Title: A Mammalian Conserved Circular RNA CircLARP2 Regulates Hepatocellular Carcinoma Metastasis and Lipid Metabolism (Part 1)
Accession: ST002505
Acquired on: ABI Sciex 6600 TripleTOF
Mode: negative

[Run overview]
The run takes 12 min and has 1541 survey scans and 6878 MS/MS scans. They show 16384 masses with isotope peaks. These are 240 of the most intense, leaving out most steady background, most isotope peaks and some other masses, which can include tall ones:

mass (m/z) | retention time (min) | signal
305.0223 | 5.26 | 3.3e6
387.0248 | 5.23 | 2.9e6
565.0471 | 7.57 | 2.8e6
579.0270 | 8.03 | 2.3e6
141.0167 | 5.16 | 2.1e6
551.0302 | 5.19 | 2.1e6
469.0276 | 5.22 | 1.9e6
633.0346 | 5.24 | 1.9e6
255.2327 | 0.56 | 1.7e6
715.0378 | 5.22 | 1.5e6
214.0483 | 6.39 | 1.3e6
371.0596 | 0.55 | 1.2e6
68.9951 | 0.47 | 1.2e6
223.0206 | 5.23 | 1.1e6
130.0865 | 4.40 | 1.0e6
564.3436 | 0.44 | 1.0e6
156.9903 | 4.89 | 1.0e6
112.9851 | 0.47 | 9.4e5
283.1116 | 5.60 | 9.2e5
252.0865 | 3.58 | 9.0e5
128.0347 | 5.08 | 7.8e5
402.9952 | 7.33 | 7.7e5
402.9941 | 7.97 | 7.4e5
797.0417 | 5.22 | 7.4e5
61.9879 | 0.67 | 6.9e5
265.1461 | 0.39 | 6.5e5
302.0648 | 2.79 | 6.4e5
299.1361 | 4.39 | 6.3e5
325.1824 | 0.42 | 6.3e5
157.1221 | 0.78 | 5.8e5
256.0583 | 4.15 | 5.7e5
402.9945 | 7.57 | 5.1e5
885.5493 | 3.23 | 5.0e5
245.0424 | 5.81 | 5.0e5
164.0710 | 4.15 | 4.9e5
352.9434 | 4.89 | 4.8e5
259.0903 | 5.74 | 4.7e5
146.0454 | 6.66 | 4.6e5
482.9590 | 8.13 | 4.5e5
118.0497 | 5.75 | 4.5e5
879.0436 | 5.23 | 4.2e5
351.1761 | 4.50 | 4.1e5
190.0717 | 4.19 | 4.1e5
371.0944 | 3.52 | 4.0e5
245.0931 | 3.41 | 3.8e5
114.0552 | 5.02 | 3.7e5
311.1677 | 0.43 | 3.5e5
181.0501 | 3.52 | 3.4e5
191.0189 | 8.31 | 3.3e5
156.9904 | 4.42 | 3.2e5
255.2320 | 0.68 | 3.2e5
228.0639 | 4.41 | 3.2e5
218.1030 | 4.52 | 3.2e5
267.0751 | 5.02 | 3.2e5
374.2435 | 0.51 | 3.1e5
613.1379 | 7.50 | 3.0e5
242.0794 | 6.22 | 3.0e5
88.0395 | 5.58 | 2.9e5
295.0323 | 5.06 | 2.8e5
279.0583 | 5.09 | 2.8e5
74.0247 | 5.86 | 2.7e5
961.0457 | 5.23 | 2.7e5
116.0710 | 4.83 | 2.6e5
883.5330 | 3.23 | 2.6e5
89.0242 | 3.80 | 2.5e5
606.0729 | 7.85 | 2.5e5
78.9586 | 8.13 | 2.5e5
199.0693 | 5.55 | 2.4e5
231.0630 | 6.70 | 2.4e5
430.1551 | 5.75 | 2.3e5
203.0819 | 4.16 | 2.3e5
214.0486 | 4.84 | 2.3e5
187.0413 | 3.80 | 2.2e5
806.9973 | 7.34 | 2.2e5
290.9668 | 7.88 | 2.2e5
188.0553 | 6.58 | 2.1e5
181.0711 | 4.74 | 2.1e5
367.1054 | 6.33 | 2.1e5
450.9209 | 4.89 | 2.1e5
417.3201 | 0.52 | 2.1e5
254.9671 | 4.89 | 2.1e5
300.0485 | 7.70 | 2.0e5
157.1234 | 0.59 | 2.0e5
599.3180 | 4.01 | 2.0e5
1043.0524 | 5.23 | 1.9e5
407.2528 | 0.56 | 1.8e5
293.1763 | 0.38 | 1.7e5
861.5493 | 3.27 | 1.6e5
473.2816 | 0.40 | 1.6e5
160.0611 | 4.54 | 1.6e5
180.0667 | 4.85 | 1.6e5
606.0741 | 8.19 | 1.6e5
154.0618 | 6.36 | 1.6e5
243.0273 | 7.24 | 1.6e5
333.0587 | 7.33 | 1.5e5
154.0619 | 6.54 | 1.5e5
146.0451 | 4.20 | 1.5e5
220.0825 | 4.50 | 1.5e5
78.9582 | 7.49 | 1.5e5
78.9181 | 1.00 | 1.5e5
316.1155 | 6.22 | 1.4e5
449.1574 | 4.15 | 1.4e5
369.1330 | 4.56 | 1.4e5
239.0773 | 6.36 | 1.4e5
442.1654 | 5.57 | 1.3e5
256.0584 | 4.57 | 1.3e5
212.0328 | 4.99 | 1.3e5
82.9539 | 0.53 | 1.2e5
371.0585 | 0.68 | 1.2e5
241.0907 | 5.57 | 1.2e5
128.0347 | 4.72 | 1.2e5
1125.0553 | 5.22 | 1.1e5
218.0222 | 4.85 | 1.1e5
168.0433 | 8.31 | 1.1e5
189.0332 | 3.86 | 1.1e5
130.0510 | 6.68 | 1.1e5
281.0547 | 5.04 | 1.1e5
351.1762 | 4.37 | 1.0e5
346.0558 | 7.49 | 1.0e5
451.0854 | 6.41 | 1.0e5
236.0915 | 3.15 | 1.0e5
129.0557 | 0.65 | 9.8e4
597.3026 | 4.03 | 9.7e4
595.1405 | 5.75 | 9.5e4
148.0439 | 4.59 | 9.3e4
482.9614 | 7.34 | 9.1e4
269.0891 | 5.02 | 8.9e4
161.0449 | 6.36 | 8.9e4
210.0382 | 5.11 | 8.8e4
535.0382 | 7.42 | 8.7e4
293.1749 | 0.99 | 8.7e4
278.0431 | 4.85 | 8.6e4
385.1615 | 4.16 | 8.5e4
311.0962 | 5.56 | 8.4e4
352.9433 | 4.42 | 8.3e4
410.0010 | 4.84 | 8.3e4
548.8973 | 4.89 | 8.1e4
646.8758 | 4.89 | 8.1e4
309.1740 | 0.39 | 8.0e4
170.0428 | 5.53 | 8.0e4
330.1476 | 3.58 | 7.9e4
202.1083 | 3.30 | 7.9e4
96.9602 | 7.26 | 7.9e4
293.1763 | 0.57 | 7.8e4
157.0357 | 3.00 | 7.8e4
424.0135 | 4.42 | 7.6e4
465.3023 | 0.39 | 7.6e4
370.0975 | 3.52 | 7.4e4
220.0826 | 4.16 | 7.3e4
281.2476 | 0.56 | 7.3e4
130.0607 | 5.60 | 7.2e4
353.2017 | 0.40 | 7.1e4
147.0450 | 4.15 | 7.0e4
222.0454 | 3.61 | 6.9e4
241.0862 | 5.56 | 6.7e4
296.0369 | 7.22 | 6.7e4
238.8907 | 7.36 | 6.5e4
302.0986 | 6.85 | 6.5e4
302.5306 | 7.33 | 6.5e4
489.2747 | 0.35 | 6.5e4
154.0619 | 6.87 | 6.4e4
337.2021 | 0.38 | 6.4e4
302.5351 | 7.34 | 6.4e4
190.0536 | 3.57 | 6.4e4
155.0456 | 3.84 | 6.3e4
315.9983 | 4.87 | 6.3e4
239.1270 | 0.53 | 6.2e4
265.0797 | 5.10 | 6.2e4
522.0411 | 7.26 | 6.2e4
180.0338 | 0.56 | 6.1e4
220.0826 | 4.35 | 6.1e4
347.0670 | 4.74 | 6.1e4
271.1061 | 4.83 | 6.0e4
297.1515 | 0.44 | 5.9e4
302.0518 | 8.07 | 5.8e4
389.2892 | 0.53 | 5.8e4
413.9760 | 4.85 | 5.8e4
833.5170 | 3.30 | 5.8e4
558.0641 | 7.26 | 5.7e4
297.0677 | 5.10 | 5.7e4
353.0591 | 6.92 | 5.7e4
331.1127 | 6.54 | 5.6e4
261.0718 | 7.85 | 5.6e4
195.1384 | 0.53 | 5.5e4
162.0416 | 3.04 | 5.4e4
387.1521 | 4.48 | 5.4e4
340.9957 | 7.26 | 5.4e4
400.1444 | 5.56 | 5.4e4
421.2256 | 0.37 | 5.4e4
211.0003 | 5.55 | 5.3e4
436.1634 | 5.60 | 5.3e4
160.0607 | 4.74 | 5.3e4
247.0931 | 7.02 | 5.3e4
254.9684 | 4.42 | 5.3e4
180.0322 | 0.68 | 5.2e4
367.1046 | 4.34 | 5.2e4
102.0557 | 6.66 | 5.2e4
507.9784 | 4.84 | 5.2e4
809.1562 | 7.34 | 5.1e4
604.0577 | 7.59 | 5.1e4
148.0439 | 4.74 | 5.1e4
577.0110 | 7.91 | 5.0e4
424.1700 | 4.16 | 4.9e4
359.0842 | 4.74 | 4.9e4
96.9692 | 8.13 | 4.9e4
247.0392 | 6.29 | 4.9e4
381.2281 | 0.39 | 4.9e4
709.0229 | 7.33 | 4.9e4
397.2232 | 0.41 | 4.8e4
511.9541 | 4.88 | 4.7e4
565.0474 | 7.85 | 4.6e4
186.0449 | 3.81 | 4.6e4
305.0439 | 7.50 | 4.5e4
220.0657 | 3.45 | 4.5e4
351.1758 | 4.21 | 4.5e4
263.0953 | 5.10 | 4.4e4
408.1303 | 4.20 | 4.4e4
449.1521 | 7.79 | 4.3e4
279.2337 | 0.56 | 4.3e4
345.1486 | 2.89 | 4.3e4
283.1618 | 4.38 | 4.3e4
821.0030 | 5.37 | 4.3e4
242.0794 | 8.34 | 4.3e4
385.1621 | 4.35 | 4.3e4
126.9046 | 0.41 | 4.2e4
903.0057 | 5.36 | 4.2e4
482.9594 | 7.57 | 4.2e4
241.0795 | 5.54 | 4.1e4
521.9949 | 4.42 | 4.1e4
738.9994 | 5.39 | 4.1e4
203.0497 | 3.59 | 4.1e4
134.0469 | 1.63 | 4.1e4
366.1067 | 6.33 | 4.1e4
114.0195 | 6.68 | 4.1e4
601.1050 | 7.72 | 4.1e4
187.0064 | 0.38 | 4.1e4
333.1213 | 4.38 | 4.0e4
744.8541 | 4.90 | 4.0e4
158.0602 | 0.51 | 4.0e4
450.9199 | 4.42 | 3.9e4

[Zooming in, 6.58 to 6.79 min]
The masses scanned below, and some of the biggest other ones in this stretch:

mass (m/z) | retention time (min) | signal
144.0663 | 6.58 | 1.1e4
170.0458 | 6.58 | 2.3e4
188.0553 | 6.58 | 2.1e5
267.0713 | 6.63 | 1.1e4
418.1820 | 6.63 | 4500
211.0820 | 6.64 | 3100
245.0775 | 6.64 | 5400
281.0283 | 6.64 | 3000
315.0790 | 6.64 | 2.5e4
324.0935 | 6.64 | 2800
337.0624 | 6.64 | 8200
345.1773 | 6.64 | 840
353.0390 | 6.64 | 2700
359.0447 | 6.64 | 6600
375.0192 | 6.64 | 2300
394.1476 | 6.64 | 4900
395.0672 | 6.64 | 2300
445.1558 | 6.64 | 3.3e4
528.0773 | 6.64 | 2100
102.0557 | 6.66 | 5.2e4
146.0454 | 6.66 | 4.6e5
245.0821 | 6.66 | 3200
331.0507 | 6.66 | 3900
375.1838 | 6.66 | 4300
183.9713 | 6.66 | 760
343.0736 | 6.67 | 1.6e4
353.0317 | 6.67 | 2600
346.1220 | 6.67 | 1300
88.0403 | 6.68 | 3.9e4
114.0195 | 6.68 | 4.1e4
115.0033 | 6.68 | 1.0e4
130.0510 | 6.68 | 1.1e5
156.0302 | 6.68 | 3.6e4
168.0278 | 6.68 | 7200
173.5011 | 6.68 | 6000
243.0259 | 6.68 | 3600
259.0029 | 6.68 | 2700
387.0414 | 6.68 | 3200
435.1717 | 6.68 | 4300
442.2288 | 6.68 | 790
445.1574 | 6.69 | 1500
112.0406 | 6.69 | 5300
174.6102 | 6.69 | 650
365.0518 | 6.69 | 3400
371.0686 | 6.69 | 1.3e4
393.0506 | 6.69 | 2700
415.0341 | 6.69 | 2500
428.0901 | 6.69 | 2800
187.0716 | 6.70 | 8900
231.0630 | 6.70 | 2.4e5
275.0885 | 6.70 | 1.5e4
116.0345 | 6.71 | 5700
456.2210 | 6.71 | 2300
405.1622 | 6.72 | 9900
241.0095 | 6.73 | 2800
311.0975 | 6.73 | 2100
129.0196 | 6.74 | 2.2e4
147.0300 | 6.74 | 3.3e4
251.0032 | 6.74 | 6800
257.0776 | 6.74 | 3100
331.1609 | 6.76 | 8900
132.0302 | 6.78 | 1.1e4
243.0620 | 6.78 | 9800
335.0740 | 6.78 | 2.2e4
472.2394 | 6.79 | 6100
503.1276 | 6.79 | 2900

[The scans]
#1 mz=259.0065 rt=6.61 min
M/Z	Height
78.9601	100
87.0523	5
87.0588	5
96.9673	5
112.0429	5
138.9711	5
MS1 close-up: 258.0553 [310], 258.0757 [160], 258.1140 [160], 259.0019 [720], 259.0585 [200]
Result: Reads as inorganic or metal-containing ion.

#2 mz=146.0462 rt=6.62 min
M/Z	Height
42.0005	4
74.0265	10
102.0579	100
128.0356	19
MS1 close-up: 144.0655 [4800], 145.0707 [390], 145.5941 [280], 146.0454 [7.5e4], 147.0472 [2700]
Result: C5H9NO4, seen as [M-H]-. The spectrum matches glutamic acid, NC(CCC(=O)O)C(=O)O (MSI level 2).
Annotated peaks:
- m/z 128.0356 C5H6NO3- (loss of H2O)

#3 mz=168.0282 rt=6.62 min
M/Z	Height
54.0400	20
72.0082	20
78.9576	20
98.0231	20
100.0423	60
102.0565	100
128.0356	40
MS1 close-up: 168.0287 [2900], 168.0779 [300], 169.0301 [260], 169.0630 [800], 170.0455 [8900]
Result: Comes out with scan 2, and together they fit one molecule, C5H9NO4, as [M-H]- there and [M+Na-2H]- here. That would make the ion C5H7NNaO4-.

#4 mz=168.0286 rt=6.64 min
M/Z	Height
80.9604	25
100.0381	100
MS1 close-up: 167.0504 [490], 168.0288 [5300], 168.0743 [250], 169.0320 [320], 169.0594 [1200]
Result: Elutes with scan 2, and together they fit one molecule, C5H9NO4, as [M-H]- there and [M+Na-2H]- here. [M+Na-2H]- of C5H9NO4, probably glutamic acid, NC(CCC(=O)O)C(=O)O. This ion alone may not settle the call.

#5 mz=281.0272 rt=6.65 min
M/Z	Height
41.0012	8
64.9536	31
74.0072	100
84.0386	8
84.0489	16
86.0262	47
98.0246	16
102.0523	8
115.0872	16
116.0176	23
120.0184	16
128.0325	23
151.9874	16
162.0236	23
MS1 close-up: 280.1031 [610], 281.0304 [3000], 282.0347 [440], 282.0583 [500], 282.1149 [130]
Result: Tentatively n-monoacetylcystine, CC(=O)NC(CSSCC(N)C(=O)O)C(=O)O (C8H14N2O5S2, [M-H]-).
Annotated peaks:
- m/z 64.9536 HS2-
- m/z 74.0072 C2H4NS-
- m/z 86.0262 C3H4NO2-
- m/z 98.0246 C4H4NO2-
- m/z 115.0872 C5H11N2O-
- m/z 116.0176 C4H6NOS-
- m/z 162.0236 C5H8NO3S-
Structure candidates for C8H14N2O5S2 [M-H]-, most likely first:
- 61% n-monoacetylcystine, CC(=O)NC(CSSCC(N)C(=O)O)C(=O)O
- 4% CC(=O)OC(=O)C(N)CSSCC(N)C(=O)O
- 4% CC(=O)C(SSCC(N)C(=O)O)C(N)C(=O)O
- 31% something else

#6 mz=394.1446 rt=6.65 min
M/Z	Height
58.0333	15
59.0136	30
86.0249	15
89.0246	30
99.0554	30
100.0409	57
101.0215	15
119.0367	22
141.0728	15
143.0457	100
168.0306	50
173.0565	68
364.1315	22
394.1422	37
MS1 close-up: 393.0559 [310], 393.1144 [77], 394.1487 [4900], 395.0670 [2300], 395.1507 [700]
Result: Likely formula C14H25N3O10 ([M-H]-, ion C14H24N3O10-).
Annotated peaks:
- m/z 59.0136 C2H3O2-
- m/z 86.0249 C3H4NO2-
- m/z 89.0246 C3H5O3-
- m/z 99.0554 C4H7N2O-
- m/z 100.0409 C4H6NO2-
- m/z 143.0457 C5H7N2O3-
- m/z 168.0306 C7H6NO4-
- m/z 173.0565 C6H9N2O4-
- m/z 394.1422 C14H24N3O10- precursor
Structure candidates for C14H25N3O10 [M-H]-, most likely first:
- 19% CC(=O)NC1C(OCC(N)C(=O)NC(CO)C(=O)O)OC(CO)C(O)C1O (in silico)
- 81% something else

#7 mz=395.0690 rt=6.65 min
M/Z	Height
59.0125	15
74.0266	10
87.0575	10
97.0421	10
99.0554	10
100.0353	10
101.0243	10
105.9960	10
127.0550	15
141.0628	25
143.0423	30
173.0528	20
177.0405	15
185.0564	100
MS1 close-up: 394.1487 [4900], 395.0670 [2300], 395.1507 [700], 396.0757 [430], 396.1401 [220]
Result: Fragments with one fitting formula: 97.0421 C4H5N2O-, 87.0575 C3H7N2O-, 59.0125 C2H3O2-.

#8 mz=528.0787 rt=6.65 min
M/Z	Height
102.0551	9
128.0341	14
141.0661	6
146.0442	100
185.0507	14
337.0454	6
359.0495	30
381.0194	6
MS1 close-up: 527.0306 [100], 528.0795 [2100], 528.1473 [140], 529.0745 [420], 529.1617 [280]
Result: Fragments with one fitting formula: 102.0551 C4H8NO2-.

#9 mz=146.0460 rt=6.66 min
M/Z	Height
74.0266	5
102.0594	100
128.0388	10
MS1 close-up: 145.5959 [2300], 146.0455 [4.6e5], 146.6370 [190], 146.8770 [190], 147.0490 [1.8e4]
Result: Composition C5H8NO4-; not identified further. A better scan would help confirm this.

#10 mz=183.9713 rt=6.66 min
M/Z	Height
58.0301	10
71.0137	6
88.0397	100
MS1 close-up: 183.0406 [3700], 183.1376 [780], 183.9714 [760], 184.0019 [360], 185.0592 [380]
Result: No confident match or formula. The spectrum may be mixed.

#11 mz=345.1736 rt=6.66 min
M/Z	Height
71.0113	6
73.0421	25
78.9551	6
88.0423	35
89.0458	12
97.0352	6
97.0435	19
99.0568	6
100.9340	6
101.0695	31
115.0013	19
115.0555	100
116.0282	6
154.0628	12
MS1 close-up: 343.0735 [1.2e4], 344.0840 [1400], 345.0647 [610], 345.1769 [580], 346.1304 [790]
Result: Fragments with one fitting formula: 115.0555 C9H7-, 99.0568 C4H7N2O-, 73.0421 C2H5N2O-. The spectrum may be mixed.

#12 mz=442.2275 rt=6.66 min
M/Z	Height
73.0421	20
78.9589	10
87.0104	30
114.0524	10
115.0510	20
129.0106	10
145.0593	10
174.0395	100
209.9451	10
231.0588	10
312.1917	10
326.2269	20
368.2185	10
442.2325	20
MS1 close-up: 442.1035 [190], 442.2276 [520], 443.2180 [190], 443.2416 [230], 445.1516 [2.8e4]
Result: Fragments with one fitting formula: 73.0421 C2H5N2O-. Tentative formulas, best first: C23H32N5O2S- 0.24.

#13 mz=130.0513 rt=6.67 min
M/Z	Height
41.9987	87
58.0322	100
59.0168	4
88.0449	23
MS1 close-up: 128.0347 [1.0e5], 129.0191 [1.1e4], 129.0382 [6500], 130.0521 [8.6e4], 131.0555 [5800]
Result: Ion formula probably C5H8NO3-. This ion alone may not settle the call. Much of the strong signal is not assigned to this ion.

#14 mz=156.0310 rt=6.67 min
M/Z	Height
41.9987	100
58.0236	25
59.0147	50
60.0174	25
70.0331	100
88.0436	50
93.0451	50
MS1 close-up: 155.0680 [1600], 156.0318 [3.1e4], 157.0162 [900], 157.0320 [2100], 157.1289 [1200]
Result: Ion formula probably C6H6NO4-. Much of the strong signal is not assigned to this ion.

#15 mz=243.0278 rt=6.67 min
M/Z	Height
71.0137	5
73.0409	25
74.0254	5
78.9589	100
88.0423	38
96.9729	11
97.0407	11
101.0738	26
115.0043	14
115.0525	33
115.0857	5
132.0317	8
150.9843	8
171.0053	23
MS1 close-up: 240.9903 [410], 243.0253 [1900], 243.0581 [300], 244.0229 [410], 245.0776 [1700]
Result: Likely formula C6H13O8P ([M-H]-, ion C6H12O8P-).
Annotated peaks:
- m/z 71.0137 C3H3O2-
- m/z 78.9589 O3P-
- m/z 115.0043 C4H3O4-
- m/z 171.0053 C3H8O6P- (loss of C3H4O2)
Structure candidates for C6H13O8P [M-H]-, most likely first:
- 28% Rhamnulose 1-phosphate, CC(O)C(O)C(O)C(=O)COP(=O)(O)O
- 4% O=CCC(O)C(O)C(O)COP(=O)(O)O
- 68% something else

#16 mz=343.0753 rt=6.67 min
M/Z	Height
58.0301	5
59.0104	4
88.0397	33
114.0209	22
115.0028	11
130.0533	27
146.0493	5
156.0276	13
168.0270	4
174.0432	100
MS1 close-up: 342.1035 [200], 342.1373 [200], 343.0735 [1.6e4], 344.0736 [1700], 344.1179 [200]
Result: Likely formula C10H16N2O7 ([M-H+HCOONa]-, ion C11H16N2NaO9-). This ion alone may not settle the call.
Annotated peaks:
- m/z 58.0301 C2H4NO-
- m/z 88.0397 C3H6NO2-
- m/z 114.0209 C4H4NO3-
- m/z 156.0276 C4H7NNaO4-

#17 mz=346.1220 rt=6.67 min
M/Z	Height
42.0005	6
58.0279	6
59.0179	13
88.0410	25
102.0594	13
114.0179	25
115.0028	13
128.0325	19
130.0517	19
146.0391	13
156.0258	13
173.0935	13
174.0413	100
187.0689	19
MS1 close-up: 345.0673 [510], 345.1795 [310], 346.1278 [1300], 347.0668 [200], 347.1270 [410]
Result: Fragments with one fitting formula: 115.0028 C4H3O4-, 88.0410 C3H6NO2-.

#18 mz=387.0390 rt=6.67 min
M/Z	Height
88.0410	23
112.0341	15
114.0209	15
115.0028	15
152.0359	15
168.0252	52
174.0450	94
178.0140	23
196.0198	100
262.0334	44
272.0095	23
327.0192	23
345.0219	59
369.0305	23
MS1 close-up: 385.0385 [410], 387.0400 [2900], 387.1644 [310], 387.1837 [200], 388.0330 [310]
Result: Precursor loses H2O to 369.0305, C2H4O2 to 327.0192. Fragments with one fitting formula: 115.0028 C4H3O4-, 114.0209 C4H4NO3-, 88.0410 C3H6NO2-.

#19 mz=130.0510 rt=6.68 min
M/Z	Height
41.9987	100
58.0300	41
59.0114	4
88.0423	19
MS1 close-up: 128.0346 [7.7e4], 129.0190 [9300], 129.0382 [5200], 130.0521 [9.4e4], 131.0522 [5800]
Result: Composition C5H8NO3-; not identified further.
Annotated peaks:
- m/z 41.9987 CNO- (loss of C4H8O2)
- m/z 58.0300 C2H4NO- (loss of C3H4O2)

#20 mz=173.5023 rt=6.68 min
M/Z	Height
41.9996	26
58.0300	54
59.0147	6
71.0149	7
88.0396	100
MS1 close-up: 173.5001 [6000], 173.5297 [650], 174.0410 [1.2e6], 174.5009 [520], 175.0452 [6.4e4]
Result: No confident match or formula. The spectrum may be mixed.

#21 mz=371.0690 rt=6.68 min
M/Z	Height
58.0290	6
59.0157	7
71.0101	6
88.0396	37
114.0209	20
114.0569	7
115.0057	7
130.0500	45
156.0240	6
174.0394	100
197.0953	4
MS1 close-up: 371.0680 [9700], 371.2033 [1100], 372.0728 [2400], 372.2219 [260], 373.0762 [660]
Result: Likely formula C10H14N2O6 ([M+CF3COO]-, ion C12H14F3N2O8-). This ion alone may not settle the call.
Annotated peaks:
- m/z 58.0290 C2H4NO-
- m/z 71.0101 CH2F3-
- m/z 88.0396 C3H6NO2-
- m/z 114.0569 C5H8NO2-

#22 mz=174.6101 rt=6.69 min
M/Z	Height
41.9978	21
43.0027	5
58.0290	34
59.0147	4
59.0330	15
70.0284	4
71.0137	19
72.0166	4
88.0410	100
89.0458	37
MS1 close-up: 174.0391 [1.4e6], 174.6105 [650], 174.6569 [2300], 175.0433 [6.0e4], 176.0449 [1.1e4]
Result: Unknown. The spectrum may be mixed.

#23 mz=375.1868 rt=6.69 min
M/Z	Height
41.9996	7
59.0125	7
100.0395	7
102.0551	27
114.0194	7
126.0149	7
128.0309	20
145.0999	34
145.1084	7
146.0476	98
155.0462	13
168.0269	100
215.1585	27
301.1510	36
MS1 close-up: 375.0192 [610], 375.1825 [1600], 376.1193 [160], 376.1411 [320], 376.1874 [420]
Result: Fragments with one fitting formula: 114.0194 C4H4NO3-, 102.0551 C4H8NO2-, 59.0125 C2H3O2-.

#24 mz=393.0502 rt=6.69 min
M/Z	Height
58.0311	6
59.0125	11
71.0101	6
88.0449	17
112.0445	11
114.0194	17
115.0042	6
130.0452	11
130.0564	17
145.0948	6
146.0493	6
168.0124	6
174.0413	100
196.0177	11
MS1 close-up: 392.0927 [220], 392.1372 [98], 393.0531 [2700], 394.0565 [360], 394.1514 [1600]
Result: Fragments with one fitting formula: 115.0042 C4H3O4-, 114.0194 C4H4NO3-, 59.0125 C2H3O2-, 58.0311 C2H4NO-.

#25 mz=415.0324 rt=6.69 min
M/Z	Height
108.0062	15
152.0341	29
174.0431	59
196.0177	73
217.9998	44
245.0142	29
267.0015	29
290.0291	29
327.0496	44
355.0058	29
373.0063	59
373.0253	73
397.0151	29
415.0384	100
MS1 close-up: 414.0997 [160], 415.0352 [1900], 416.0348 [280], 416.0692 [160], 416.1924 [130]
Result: Not annotated.

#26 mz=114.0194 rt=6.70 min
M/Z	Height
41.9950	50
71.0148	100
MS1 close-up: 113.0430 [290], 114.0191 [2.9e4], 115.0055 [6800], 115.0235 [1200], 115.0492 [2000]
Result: Composition C4H4NO3-; not identified further. A better scan would help confirm this.
Annotated peaks:
- m/z 71.0148 C3H3O2- (loss of HNCO)

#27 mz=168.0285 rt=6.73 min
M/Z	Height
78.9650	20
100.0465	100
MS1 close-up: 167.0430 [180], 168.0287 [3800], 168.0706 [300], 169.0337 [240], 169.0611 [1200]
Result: Appears at about the same time as scan 2, and the two masses fit one molecule, C5H9NO4, as [M-H]- there and [M+Na-2H]- here. The ion is then C5H7NNaO4-.

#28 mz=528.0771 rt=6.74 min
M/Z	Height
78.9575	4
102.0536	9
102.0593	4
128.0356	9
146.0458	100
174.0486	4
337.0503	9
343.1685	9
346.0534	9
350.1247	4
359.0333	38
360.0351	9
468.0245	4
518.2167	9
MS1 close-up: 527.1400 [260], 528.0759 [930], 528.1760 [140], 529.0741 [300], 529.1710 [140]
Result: No confident match or formula.

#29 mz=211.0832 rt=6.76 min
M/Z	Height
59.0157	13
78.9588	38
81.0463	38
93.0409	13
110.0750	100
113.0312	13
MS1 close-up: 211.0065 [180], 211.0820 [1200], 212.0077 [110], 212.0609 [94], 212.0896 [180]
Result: [M-H]- of C8H12N4O3; a weak lead is Gly-his, NCC(=O)NC(Cc1cnc[nH]1)C(=O)O or something close to it.
Annotated peaks:
- m/z 81.0463 C4H5N2-

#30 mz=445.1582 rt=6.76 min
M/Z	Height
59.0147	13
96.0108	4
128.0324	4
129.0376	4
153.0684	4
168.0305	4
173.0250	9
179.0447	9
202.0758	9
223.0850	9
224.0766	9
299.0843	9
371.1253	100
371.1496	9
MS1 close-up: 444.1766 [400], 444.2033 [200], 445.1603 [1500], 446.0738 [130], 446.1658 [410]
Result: Ion formula probably C15H24F3N4O8-. This ion alone may not settle the call.
Annotated peaks:
- m/z 59.0147 C2H3O2-
- m/z 96.0108 CH3FNO3-
- m/z 129.0376 C3H7F2O3-
- m/z 224.0766 C7H14NO7-
- m/z 371.1253 C13H21F2N2O8- (loss of C2H3FN2)

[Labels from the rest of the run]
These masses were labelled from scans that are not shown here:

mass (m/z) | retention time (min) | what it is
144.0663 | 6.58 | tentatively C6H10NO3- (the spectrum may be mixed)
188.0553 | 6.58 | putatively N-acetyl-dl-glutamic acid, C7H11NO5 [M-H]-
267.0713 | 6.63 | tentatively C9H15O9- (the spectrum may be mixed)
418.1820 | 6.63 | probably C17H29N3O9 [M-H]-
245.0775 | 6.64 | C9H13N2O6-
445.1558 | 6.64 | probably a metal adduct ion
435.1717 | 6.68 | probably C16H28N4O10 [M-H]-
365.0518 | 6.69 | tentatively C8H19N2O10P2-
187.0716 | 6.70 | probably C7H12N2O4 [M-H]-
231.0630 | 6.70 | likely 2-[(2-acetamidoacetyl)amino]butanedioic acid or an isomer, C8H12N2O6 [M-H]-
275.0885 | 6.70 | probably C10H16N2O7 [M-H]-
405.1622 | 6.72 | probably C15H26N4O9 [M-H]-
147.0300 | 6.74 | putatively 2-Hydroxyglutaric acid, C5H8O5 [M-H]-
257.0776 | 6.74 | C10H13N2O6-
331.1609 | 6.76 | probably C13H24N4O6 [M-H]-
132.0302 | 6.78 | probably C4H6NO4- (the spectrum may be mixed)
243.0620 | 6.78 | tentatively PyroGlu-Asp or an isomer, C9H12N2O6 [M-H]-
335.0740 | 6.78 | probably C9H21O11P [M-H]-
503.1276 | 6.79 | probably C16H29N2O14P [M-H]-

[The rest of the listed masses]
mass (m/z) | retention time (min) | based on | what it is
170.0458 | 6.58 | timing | probably [M-H-H2O]- of the molecule that gives 188.0553 (putatively N-acetyl-dl-glutamic acid)
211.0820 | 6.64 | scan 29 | tentatively Gly-his or an isomer, C8H12N4O3 [M-H]-
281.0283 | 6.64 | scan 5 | tentatively n-monoacetylcystine, C8H14N2O5S2 [M-H]-
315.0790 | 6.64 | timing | probably [2M+Na-2H]- of the molecule that gives 146.0454 (putatively glutamic acid)
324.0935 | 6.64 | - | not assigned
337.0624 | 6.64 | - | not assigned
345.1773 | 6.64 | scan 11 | not assigned
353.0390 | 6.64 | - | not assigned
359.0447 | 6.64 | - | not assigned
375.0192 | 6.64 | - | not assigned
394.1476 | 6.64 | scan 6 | probably C14H25N3O10 [M-H]-
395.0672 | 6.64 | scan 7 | not assigned
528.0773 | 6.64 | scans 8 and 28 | not assigned
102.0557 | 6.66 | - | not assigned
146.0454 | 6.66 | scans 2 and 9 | putatively glutamic acid, C5H9NO4 [M-H]-
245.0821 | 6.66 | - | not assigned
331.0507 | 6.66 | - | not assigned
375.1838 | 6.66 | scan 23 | not assigned
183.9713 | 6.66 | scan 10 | not assigned
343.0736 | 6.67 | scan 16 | probably C10H16N2O7 [M-H+HCOONa]-
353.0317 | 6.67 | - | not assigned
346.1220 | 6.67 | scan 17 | not assigned
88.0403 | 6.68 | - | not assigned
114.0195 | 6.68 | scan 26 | probably C4H4NO3-
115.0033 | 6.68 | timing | probably an in-source fragment of the molecule that gives 343.0736 (C10H16N2O7)
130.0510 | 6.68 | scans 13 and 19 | tentatively C5H8NO3- (the spectrum may be mixed)
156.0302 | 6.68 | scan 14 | tentatively C6H6NO4- (the spectrum may be mixed)
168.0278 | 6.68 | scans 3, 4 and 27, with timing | probably [M+Na-2H]- of the molecule that gives 146.0454 (putatively glutamic acid)
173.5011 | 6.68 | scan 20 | not assigned
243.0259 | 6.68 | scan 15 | probably C6H13O8P [M-H]-
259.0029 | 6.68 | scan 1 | probably an inorganic or metal-containing ion
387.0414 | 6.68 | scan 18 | not assigned
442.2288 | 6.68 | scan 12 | not assigned
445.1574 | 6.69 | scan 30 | tentatively C15H24F3N4O8-
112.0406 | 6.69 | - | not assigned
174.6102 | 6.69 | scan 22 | not assigned
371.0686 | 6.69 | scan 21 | probably C10H14N2O6 [M+CF3COO]-
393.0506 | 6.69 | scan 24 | not assigned
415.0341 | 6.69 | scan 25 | not assigned
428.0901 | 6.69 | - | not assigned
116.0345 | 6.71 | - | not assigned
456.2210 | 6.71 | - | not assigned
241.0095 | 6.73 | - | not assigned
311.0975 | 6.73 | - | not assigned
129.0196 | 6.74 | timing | probably [M-H-H2O]- of the molecule that gives 147.0300 (putatively 2-Hydroxyglutaric acid)
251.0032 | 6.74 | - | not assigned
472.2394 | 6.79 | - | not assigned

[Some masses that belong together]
- At 6.58 min, 2 masses probably come from one molecule, putatively N-acetyl-dl-glutamic acid (C7H11NO5): 188.0553 [M-H]- and 170.0458 [M-H-H2O]-.
- At 6.66 min, 3 masses probably come from one molecule, putatively glutamic acid (C5H9NO4): 146.0454 [M-H]-, 168.0278 [M+Na-2H]- and 315.0790 [2M+Na-2H]-.
- At 6.67 min, 2 masses probably come from one molecule, C10H16N2O7: 343.0736 [M-H+HCOONa]- and 115.0033 fragment.
- At 6.74 min, 2 masses probably come from one molecule, putatively 2-Hydroxyglutaric acid (C5H8O5): 147.0300 [M-H]- and 129.0196 [M-H-H2O]-.